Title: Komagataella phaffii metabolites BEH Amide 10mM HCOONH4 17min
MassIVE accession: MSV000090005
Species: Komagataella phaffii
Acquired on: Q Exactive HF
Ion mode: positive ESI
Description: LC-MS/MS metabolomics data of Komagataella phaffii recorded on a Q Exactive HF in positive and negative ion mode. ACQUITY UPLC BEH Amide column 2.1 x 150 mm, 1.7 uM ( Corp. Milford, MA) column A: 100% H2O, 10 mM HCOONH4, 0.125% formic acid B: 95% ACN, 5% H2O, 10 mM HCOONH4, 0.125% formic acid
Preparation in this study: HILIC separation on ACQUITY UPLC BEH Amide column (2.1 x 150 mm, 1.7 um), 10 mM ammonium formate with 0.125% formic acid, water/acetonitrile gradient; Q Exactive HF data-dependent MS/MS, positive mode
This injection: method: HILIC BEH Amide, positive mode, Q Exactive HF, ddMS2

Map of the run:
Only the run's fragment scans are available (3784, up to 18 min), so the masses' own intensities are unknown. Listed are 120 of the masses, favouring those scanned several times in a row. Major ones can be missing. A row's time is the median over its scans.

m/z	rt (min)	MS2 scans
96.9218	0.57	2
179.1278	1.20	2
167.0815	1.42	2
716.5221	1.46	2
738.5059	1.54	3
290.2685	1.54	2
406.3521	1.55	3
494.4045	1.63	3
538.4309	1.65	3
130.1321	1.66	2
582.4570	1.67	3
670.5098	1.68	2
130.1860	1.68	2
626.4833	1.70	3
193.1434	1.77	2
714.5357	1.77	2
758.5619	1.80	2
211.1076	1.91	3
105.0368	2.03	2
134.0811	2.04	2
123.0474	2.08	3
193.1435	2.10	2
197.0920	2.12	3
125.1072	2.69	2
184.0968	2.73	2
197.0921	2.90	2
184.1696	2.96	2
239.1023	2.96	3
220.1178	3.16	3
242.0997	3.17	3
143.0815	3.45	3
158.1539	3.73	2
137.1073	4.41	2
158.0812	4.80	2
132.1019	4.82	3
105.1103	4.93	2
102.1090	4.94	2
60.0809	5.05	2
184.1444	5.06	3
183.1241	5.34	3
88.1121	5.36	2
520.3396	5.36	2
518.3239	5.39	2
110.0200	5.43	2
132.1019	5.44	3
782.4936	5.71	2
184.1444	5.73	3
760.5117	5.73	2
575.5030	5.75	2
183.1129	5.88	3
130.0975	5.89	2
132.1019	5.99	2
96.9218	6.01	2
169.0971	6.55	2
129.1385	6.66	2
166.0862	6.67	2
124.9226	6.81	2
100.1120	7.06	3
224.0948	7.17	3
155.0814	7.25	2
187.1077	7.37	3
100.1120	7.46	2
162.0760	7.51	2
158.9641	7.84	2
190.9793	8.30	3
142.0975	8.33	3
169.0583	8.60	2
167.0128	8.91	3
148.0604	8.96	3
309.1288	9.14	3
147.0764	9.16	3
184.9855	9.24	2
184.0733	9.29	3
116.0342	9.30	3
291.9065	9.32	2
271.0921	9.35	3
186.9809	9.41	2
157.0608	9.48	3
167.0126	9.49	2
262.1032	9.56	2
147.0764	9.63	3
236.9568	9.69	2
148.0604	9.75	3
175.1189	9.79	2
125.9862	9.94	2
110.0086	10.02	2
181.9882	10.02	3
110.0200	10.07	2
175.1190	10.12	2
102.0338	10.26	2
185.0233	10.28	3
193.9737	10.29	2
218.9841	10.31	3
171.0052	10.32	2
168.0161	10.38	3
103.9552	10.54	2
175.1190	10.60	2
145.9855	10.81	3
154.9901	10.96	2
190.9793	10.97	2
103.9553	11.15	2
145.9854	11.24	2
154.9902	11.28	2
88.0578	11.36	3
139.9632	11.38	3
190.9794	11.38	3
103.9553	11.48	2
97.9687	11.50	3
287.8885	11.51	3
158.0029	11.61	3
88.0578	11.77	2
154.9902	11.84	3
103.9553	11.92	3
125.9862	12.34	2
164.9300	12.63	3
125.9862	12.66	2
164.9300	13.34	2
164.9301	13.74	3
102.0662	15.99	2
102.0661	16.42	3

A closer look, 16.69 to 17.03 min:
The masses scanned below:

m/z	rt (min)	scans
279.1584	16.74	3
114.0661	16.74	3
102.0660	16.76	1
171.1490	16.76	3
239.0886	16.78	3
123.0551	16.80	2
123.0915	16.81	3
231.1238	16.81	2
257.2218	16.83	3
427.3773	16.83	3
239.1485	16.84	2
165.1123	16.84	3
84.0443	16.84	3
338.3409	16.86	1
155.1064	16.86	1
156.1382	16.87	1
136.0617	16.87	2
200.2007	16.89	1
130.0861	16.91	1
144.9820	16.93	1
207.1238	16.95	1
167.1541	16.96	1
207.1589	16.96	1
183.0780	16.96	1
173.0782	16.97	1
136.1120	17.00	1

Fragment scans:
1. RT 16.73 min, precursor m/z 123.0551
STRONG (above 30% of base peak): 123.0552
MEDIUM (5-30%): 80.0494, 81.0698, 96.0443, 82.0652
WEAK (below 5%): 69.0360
C6H7N2O+; most likely C6H6N2O as [M+H]+. No structure assigned. (p = 0.99).
Fragment ions:
123.0552: C6H7N2O+ (precursor)
96.0443: C5H6NO+ (HCN lost)
80.0494: C5H6N+ (HNCO lost)

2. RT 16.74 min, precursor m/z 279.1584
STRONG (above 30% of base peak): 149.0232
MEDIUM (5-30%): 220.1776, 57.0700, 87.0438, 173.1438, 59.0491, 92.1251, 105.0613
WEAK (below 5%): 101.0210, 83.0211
C16H23O4+; most likely C16H22O4 as [M+H]+. No structure assigned. (p = 0.88). Likely class: Benzene and substituted derivatives.
Ranked candidates for C16H22O4 [M+H]+:
Dibutyl phthalate, CCCCOC(=O)c1ccccc1C(=O)OCCCC (0.39)
Diisobutyl phthalate, CC(C)COC(=O)c1ccccc1C(=O)OCC(C)C (0.12)
Octyl hydrogen phthalate, CCCCCCCCOC(=O)c1ccccc1C(=O)O (0.07)
2-Methyl butyl propyl phthalate, CCCOC(=O)c1ccccc1C(=O)OCC(C)CC (0.05)
something else (0.37)
Fragment ions:
149.0232: C8H5O3+ (C8H18O lost)
87.0438: C4H7O2+ (C12H16O2 lost)
59.0491: C3H7O+
57.0700: C4H9+

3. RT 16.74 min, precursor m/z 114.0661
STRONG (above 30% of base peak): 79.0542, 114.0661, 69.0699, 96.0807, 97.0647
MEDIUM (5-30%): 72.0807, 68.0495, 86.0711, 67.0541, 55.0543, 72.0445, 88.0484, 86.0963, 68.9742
Ion formula C4H8N3O+; adduct and structure open.

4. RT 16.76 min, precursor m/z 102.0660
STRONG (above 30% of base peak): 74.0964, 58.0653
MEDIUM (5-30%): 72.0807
C3H8N3O+; most likely C3H7N3O as [M+H]+. No structure assigned.

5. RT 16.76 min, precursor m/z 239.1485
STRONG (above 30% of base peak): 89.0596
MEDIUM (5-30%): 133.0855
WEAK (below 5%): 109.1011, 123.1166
[M+H]+ of C10H22O6; probably pentaethylene glycol, OCCOCCOCCOCCOCCO or a near isomer. (p = 0.81).
Ranked candidates for C10H22O6 [M+H]+:
pentaethylene glycol, OCCOCCOCCOCCOCCO (0.44)
something else (0.56)
Fragment ions:
133.0855: C6H13O3+ (C4H10O3 lost)
123.1166: C9H15+
109.1011: C8H13+
89.0596: C4H9O2+ (C6H14O4 lost)

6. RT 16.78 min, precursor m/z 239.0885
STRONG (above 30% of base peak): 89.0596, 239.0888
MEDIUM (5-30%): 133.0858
By mass alone: 133.0858 C6H13O3+, 89.0596 C4H9O2+.

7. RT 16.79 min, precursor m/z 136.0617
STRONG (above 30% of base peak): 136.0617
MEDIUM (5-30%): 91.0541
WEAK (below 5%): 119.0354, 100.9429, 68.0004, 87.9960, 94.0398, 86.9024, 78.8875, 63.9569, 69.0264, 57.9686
Ion formula C5H6N5+; adduct and structure open.

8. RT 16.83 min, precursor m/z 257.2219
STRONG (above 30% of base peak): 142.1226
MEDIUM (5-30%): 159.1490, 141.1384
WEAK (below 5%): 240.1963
C14H29N2O2+; most likely C14H28N2O2 as [M+H]+. No structure assigned. (p = 0.97).
Ranked candidates for C14H28N2O2 [M+H]+:
N-[2-(hexanoylamino)ethyl]hexanamide, CCCCCC(=O)NCCNC(=O)CCCCC (0.25)
2-ethyl-N-[2-(2-ethylbutanoylamino)ethyl]butanamide, CCC(CC)C(=O)NCCNC(=O)C(CC)CC (0.06)
something else (0.69)
Fragment ions:
240.1963: C14H26NO2+ (NH3 lost)
159.1490: C8H19N2O+ (C6H10O lost)
142.1226: C8H16NO+ (C6H13NO lost)
141.1384: C8H17N2+ (C6H12O2 lost)

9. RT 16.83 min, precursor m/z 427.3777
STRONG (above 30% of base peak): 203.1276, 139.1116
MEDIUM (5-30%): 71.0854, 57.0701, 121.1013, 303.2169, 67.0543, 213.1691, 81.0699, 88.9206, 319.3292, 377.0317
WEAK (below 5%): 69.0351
C26H51O4+; most likely C26H50O4 as [M+H]+. No structure assigned. (p = 0.97).
Fragment ions:
203.1276: C10H19O4+
139.1116: C9H15O+
121.1013: C9H13+
81.0699: C6H9+
71.0854: C5H11+
67.0543: C5H7+
57.0701: C4H9+

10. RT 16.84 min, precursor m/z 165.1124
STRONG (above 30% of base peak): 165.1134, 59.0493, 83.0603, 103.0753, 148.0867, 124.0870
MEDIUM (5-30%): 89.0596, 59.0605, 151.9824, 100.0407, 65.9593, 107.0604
Ion formula C7H17O4+; adduct and structure open.

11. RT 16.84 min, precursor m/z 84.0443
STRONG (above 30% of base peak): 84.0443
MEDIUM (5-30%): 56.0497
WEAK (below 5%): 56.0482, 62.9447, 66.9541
C4H6NO+; most likely C4H5NO as [M+H]+. No structure assigned. (p = 0.90).
Ranked candidates for C4H5NO [M+H]+:
allyl isocyanate, C=CCN=C=O (0.14)
3-ethenylaziridin-2-one, C=CC1NC1=O (0.04)
3-methylideneazetidin-2-one, C=C1CNC1=O (0.03)
something else (0.79)
Fragment ions:
84.0443: C4H6NO+ (precursor)
56.0497: C3H6N+ (CO lost)

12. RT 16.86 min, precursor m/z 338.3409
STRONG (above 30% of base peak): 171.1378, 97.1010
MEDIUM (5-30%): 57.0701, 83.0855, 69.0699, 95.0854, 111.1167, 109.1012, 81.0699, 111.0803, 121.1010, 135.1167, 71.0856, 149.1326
Ion formula C22H44NO+; adduct and structure open. (p = 0.99).
Fragment ions:
149.1326: C11H17+
135.1167: C10H15+
121.1010: C9H13+
111.1167: C8H15+
111.0803: C7H11O+
109.1012: C8H13+
97.1010: C7H13+
95.0854: C7H11+
83.0855: C6H11+
81.0699: C6H9+
71.0856: C5H11+
69.0699: C5H9+
57.0701: C4H9+

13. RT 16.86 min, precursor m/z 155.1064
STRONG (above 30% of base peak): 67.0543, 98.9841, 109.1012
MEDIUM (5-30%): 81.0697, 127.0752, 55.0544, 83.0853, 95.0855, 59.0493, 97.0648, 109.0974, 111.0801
C9H15O2+; most likely C9H14O2 as [M+H]+. No structure assigned. (p = 0.92).
Fragment ions:
127.0752: C7H11O2+ (C2H4 lost)
111.0801: C7H11O+ (C2H4O lost)
109.1012: C8H13+ (CH2O2 lost)
97.0648: C6H9O+ (C3H6O lost)
95.0855: C7H11+ (C2H4O2 lost)
83.0853: C6H11+ (C3H4O2 lost)
81.0697: C6H9+ (C3H6O2 lost)
67.0543: C5H7+ (C4H8O2 lost)
59.0493: C3H7O+ (C6H8O lost)
55.0544: C4H7+ (C5H8O2 lost)

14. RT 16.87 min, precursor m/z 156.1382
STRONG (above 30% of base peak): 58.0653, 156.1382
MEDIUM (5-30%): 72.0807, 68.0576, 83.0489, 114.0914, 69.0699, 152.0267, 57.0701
Tentatively Triacetonamine, CC1(C)CC(=O)CC(C)(C)N1 or a related isomer (C9H17NO, [M+H]+). (p = 0.66).
Ranked candidates for C9H17NO [M+H]+:
Triacetonamine, CC1(C)CC(=O)CC(C)(C)N1 (0.42)
something else (0.58)
Fragment ions:
156.1382: C9H18NO+ (precursor)
114.0914: C6H12NO+ (C3H6 lost)
83.0489: C5H7O+ (C4H11N lost)
72.0807: C4H10N+ (C5H8O lost)
69.0699: C5H9+ (C4H9NO lost)
58.0653: C3H8N+ (C6H10O lost)
57.0701: C4H9+ (C5H9NO lost)

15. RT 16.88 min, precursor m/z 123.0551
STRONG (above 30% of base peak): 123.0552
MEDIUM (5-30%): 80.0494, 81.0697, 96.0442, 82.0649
C6H7N2O+; most likely C6H6N2O as [M+H]+. No structure assigned. (p = 0.99).
Fragment ions:
123.0552: C6H7N2O+ (precursor)
96.0442: C5H6NO+ (HCN lost)
80.0494: C5H6N+ (HNCO lost)

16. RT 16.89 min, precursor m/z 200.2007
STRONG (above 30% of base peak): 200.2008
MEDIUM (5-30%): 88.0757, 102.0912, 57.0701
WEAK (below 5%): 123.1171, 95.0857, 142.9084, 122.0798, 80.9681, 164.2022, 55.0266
Tentatively Dodecanamide, CCCCCCCCCCCC(N)=O or a related isomer (C12H25NO, [M+H]+). (p = 0.50).
Fragment ions:
200.2008: C12H26NO+ (precursor)
123.1171: C9H15+
102.0912: C5H12NO+ (C7H14 lost)
95.0857: C7H11+
88.0757: C4H10NO+ (C8H16 lost)
57.0701: C4H9+ (C8H17NO lost)

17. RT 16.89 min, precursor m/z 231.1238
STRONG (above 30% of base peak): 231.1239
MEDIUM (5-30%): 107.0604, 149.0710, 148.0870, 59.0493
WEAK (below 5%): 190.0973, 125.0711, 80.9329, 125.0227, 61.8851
Ion formula C12H15N4O+; adduct and structure open. (p = 0.99).
Fragment ions:
231.1239: C12H15N4O+ (precursor)
190.0973: C10H12N3O+ (C2H3N lost)
149.0710: C8H9N2O+ (C4H6N2 lost)
148.0870: C8H10N3+ (C4H5NO lost)
125.0711: C6H9N2O+ (C6H6N2 lost)
107.0604: C6H7N2+ (C6H8N2O lost)
59.0493: C3H7O+ (C9H8N4 lost)

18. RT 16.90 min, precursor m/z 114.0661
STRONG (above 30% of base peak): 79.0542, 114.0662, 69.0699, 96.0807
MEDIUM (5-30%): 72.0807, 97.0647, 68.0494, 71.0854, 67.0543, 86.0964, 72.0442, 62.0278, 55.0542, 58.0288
Ion formula C4H8N3O+; adduct and structure open.

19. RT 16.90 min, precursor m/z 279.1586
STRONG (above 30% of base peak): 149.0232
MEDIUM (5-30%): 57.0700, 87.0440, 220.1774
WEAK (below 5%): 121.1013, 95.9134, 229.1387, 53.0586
C16H23O4+; most likely C16H22O4 as [M+H]+. No structure assigned. (p = 0.95).
Fragment ions:
149.0232: C8H5O3+ (C8H18O lost)
121.1013: C9H13+ (C7H10O4 lost)
87.0440: C4H7O2+ (C12H16O2 lost)
57.0700: C4H9+

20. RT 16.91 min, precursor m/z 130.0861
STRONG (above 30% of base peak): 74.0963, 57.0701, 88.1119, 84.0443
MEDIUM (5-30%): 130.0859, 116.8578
C6H12NO2+; most likely C6H11NO2 as [M+H]+. No structure assigned. (p = 0.85).
Fragment ions:
130.0859: C6H12NO2+ (precursor)
84.0443: C4H6NO+ (C2H6O lost)
74.0963: C4H12N+ (C2O2 lost)
57.0701: C4H9+ (C2H3NO2 lost)

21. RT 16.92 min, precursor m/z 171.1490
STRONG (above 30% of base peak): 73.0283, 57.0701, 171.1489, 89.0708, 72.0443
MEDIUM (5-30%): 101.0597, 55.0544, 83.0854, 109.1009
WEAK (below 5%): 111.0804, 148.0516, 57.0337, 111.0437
Ion formula C9H19N2O+; adduct and structure open. (p = 0.99).
Fragment ions:
171.1489: C9H19N2O+ (precursor)
111.0804: C7H11O+ (C2H8N2 lost)
109.1009: C8H13+ (CH6N2O lost)
89.0708: C3H9N2O+ (C6H10 lost)
83.0854: C6H11+ (C3H8N2O lost)
72.0443: C3H6NO+ (C6H13N lost)
57.0701: C4H9+ (C5H10N2O lost)
57.0337: C3H5O+ (C6H14N2 lost)
55.0544: C4H7+ (C5H12N2O lost)

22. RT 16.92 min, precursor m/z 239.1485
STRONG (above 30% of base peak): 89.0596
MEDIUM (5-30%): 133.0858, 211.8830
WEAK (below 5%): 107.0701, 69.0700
[M+H]+ of C10H22O6; probably pentaethylene glycol, OCCOCCOCCOCCOCCO or a near isomer. (p = 0.79).
Ranked candidates for C10H22O6 [M+H]+:
pentaethylene glycol, OCCOCCOCCOCCOCCO (0.43)
something else (0.57)
Fragment ions:
133.0858: C6H13O3+ (C4H10O3 lost)
107.0701: C4H11O3+ (C6H12O3 lost)
89.0596: C4H9O2+ (C6H14O4 lost)
69.0700: C5H9+

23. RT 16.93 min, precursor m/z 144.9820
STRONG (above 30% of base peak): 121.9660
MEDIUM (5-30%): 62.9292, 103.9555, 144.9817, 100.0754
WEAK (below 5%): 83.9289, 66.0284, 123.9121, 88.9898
Reads as inorganic or metal-containing ion. (p = 0.80)

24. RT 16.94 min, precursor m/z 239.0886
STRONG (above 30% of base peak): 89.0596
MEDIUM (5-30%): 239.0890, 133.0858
By mass alone: 133.0858 C6H13O3+, 89.0596 C4H9O2+.

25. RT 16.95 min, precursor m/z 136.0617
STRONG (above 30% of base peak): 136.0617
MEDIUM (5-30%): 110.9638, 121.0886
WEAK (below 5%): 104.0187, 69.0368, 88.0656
Best ion formula, uncertain: C5H6N5+.

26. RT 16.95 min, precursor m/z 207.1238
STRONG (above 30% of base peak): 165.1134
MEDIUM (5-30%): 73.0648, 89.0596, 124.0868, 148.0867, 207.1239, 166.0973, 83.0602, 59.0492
Ion formula C10H15N4O+; adduct and structure open. (p = 0.99).
Fragment ions:
207.1239: C10H15N4O+ (precursor)
166.0973: C8H12N3O+ (C2H3N lost)
165.1134: C8H13N4+ (C2H2O lost)
148.0867: C8H10N3+ (C2H5NO lost)
124.0868: C6H10N3+ (C4H5NO lost)
83.0602: C4H7N2+ (C6H8N2O lost)
73.0648: C4H9O+ (C6H6N4 lost)
59.0492: C3H7O+ (C7H8N4 lost)

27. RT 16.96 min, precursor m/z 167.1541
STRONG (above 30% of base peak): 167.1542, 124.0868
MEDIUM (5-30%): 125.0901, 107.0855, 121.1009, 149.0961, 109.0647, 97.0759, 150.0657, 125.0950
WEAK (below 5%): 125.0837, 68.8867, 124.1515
Best ion formula, uncertain: C10H19N2+. This spectrum alone may not be enough to confirm it.

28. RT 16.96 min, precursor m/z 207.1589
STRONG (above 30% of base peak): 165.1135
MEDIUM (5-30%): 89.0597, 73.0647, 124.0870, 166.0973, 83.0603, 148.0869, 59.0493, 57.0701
C10H23O4+; most likely C10H22O4 as [M+H]+. No structure assigned.

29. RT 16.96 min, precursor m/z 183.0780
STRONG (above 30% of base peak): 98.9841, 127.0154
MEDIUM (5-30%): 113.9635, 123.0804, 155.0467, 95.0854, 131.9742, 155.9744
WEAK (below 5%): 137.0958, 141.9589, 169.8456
[M+H]+ of C6H15O4P; probably Triethyl phosphate, CCOP(=O)(OCC)OCC or a near isomer. (p = 0.82).
Ranked candidates for C6H15O4P [M+H]+:
Triethyl phosphate, CCOP(=O)(OCC)OCC (0.48)
something else (0.52)
Fragment ions:
155.0467: C4H12O4P+ (C2H4 lost)
127.0154: C2H8O4P+ (C4H8 lost)
98.9841: H4O4P+ (C6H12 lost)

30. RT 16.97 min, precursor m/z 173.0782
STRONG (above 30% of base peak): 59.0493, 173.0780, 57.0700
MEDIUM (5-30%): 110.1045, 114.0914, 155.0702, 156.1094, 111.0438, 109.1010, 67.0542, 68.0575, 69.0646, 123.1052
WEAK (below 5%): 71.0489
Best ion formula, uncertain: C6H14NaO4+. (p = 0.66).
Fragment ions:
173.0780: C6H14NaO4+ (precursor)
71.0489: C4H7O+
67.0542: C5H7+
59.0493: C3H7O+ (C3H7NaO3 lost)
57.0700: C4H9+ (C2H5NaO4 lost)

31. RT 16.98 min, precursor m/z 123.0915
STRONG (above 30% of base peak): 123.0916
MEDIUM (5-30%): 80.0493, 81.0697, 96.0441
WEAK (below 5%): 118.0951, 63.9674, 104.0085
By mass alone: 81.0697 C6H9+, 80.0493 C5H6N+.

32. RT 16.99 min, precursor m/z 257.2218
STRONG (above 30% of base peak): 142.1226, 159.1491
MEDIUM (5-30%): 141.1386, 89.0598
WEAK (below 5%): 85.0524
C14H29N2O2+; most likely C14H28N2O2 as [M+H]+. No structure assigned. (p = 0.97). Likely class: Fatty Acyls.
Ranked candidates for C14H28N2O2 [M+H]+:
N-[2-(hexanoylamino)ethyl]hexanamide, CCCCCC(=O)NCCNC(=O)CCCCC (0.25)
2-ethyl-N-[2-(2-ethylbutanoylamino)ethyl]butanamide, CCC(CC)C(=O)NCCNC(=O)C(CC)CC (0.06)
something else (0.69)
Fragment ions:
159.1491: C8H19N2O+ (C6H10O lost)
142.1226: C8H16NO+ (C6H13NO lost)
141.1386: C8H17N2+ (C6H12O2 lost)

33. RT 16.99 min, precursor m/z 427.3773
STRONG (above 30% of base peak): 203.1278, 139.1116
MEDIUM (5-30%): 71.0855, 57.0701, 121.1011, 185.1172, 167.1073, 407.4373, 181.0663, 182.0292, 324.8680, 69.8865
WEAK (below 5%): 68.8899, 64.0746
C26H51O4+; most likely C26H50O4 as [M+H]+. No structure assigned. (p = 0.98).
Fragment ions:
203.1278: C10H19O4+
185.1172: C10H17O3+
167.1073: C10H15O2+
139.1116: C9H15O+
121.1011: C9H13+
71.0855: C5H11+
57.0701: C4H9+

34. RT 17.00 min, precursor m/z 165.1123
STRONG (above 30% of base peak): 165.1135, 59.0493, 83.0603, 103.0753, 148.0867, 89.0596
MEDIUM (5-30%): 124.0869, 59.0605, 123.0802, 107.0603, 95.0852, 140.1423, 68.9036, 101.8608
Ion formula C7H17O4+; adduct and structure open.

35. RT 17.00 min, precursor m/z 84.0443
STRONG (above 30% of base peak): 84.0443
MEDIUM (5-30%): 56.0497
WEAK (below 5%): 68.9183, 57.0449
C4H6NO+; most likely C4H5NO as [M+H]+. No structure assigned. (p = 0.90).
Ranked candidates for C4H5NO [M+H]+:
3-methylideneazetidin-2-one, C=C1CNC1=O (0.06)
allyl isocyanate, C=CCN=C=O (0.04)
something else (0.90)
Fragment ions:
84.0443: C4H6NO+ (precursor)
56.0497: C3H6N+ (CO lost)

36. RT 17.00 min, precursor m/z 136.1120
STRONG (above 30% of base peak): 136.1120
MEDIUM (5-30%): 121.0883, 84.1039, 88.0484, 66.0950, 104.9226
Ion formula C9H14N+; adduct and structure open.

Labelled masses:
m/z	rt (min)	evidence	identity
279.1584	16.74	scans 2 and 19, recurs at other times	probably C16H22O4 [M+H]+ (perhaps background, or a peak's tail)
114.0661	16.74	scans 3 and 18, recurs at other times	probably C4H8N3O+ (perhaps background, or a peak's tail)
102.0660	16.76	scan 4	probably C3H7N3O [M+H]+
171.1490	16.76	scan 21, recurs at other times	C9H19N2O+ (perhaps background, or a peak's tail)
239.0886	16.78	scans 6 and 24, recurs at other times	unknown (perhaps background, or a peak's tail)
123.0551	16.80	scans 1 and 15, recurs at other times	probably C6H6N2O [M+H]+ (perhaps background, or a peak's tail)
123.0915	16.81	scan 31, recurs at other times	unknown (perhaps background, or a peak's tail)
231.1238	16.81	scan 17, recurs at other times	C12H15N4O+ (perhaps background, or a peak's tail)
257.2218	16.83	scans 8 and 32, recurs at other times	probably C14H28N2O2 [M+H]+ (perhaps background, or a peak's tail)
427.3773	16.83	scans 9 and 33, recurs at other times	probably C26H50O4 [M+H]+ (perhaps background, or a peak's tail)
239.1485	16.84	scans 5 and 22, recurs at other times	likely pentaethylene glycol or an isomer, C10H22O6 [M+H]+, usually a lab contaminant (perhaps background, or a peak's tail)
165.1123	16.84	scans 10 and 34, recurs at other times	probably C7H17O4+ (perhaps background, or a peak's tail)
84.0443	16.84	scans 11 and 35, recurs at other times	probably C4H5NO [M+H]+ (perhaps background, or a peak's tail)
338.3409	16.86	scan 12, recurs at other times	C22H44NO+ (perhaps background, or a peak's tail)
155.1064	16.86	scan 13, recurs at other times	probably C9H14O2 [M+H]+ (perhaps background, or a peak's tail)
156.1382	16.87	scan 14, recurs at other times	tentatively Triacetonamine or an isomer, C9H17NO [M+H]+, usually a lab contaminant (perhaps background, or a peak's tail)
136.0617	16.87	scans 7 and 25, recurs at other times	probably C5H6N5+ (perhaps background, or a peak's tail)
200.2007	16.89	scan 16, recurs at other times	tentatively Dodecanamide or an isomer, C12H25NO [M+H]+, usually a lab contaminant (perhaps background, or a peak's tail)
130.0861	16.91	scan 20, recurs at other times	probably C6H11NO2 [M+H]+ (perhaps background, or a peak's tail)
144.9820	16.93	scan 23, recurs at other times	probably an inorganic or metal-containing ion (perhaps background, or a peak's tail)
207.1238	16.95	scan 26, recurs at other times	C10H15N4O+ (perhaps background, or a peak's tail)
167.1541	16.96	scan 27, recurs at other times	tentatively C10H19N2+ (perhaps background, or a peak's tail)
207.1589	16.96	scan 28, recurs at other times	probably C10H22O4 [M+H]+ (perhaps background, or a peak's tail)
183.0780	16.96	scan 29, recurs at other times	likely Triethyl phosphate or an isomer, C6H15O4P [M+H]+, usually a lab contaminant (perhaps background, or a peak's tail)
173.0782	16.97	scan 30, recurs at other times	tentatively C6H14NaO4+ (perhaps background, or a peak's tail)
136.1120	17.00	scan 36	probably C9H14N+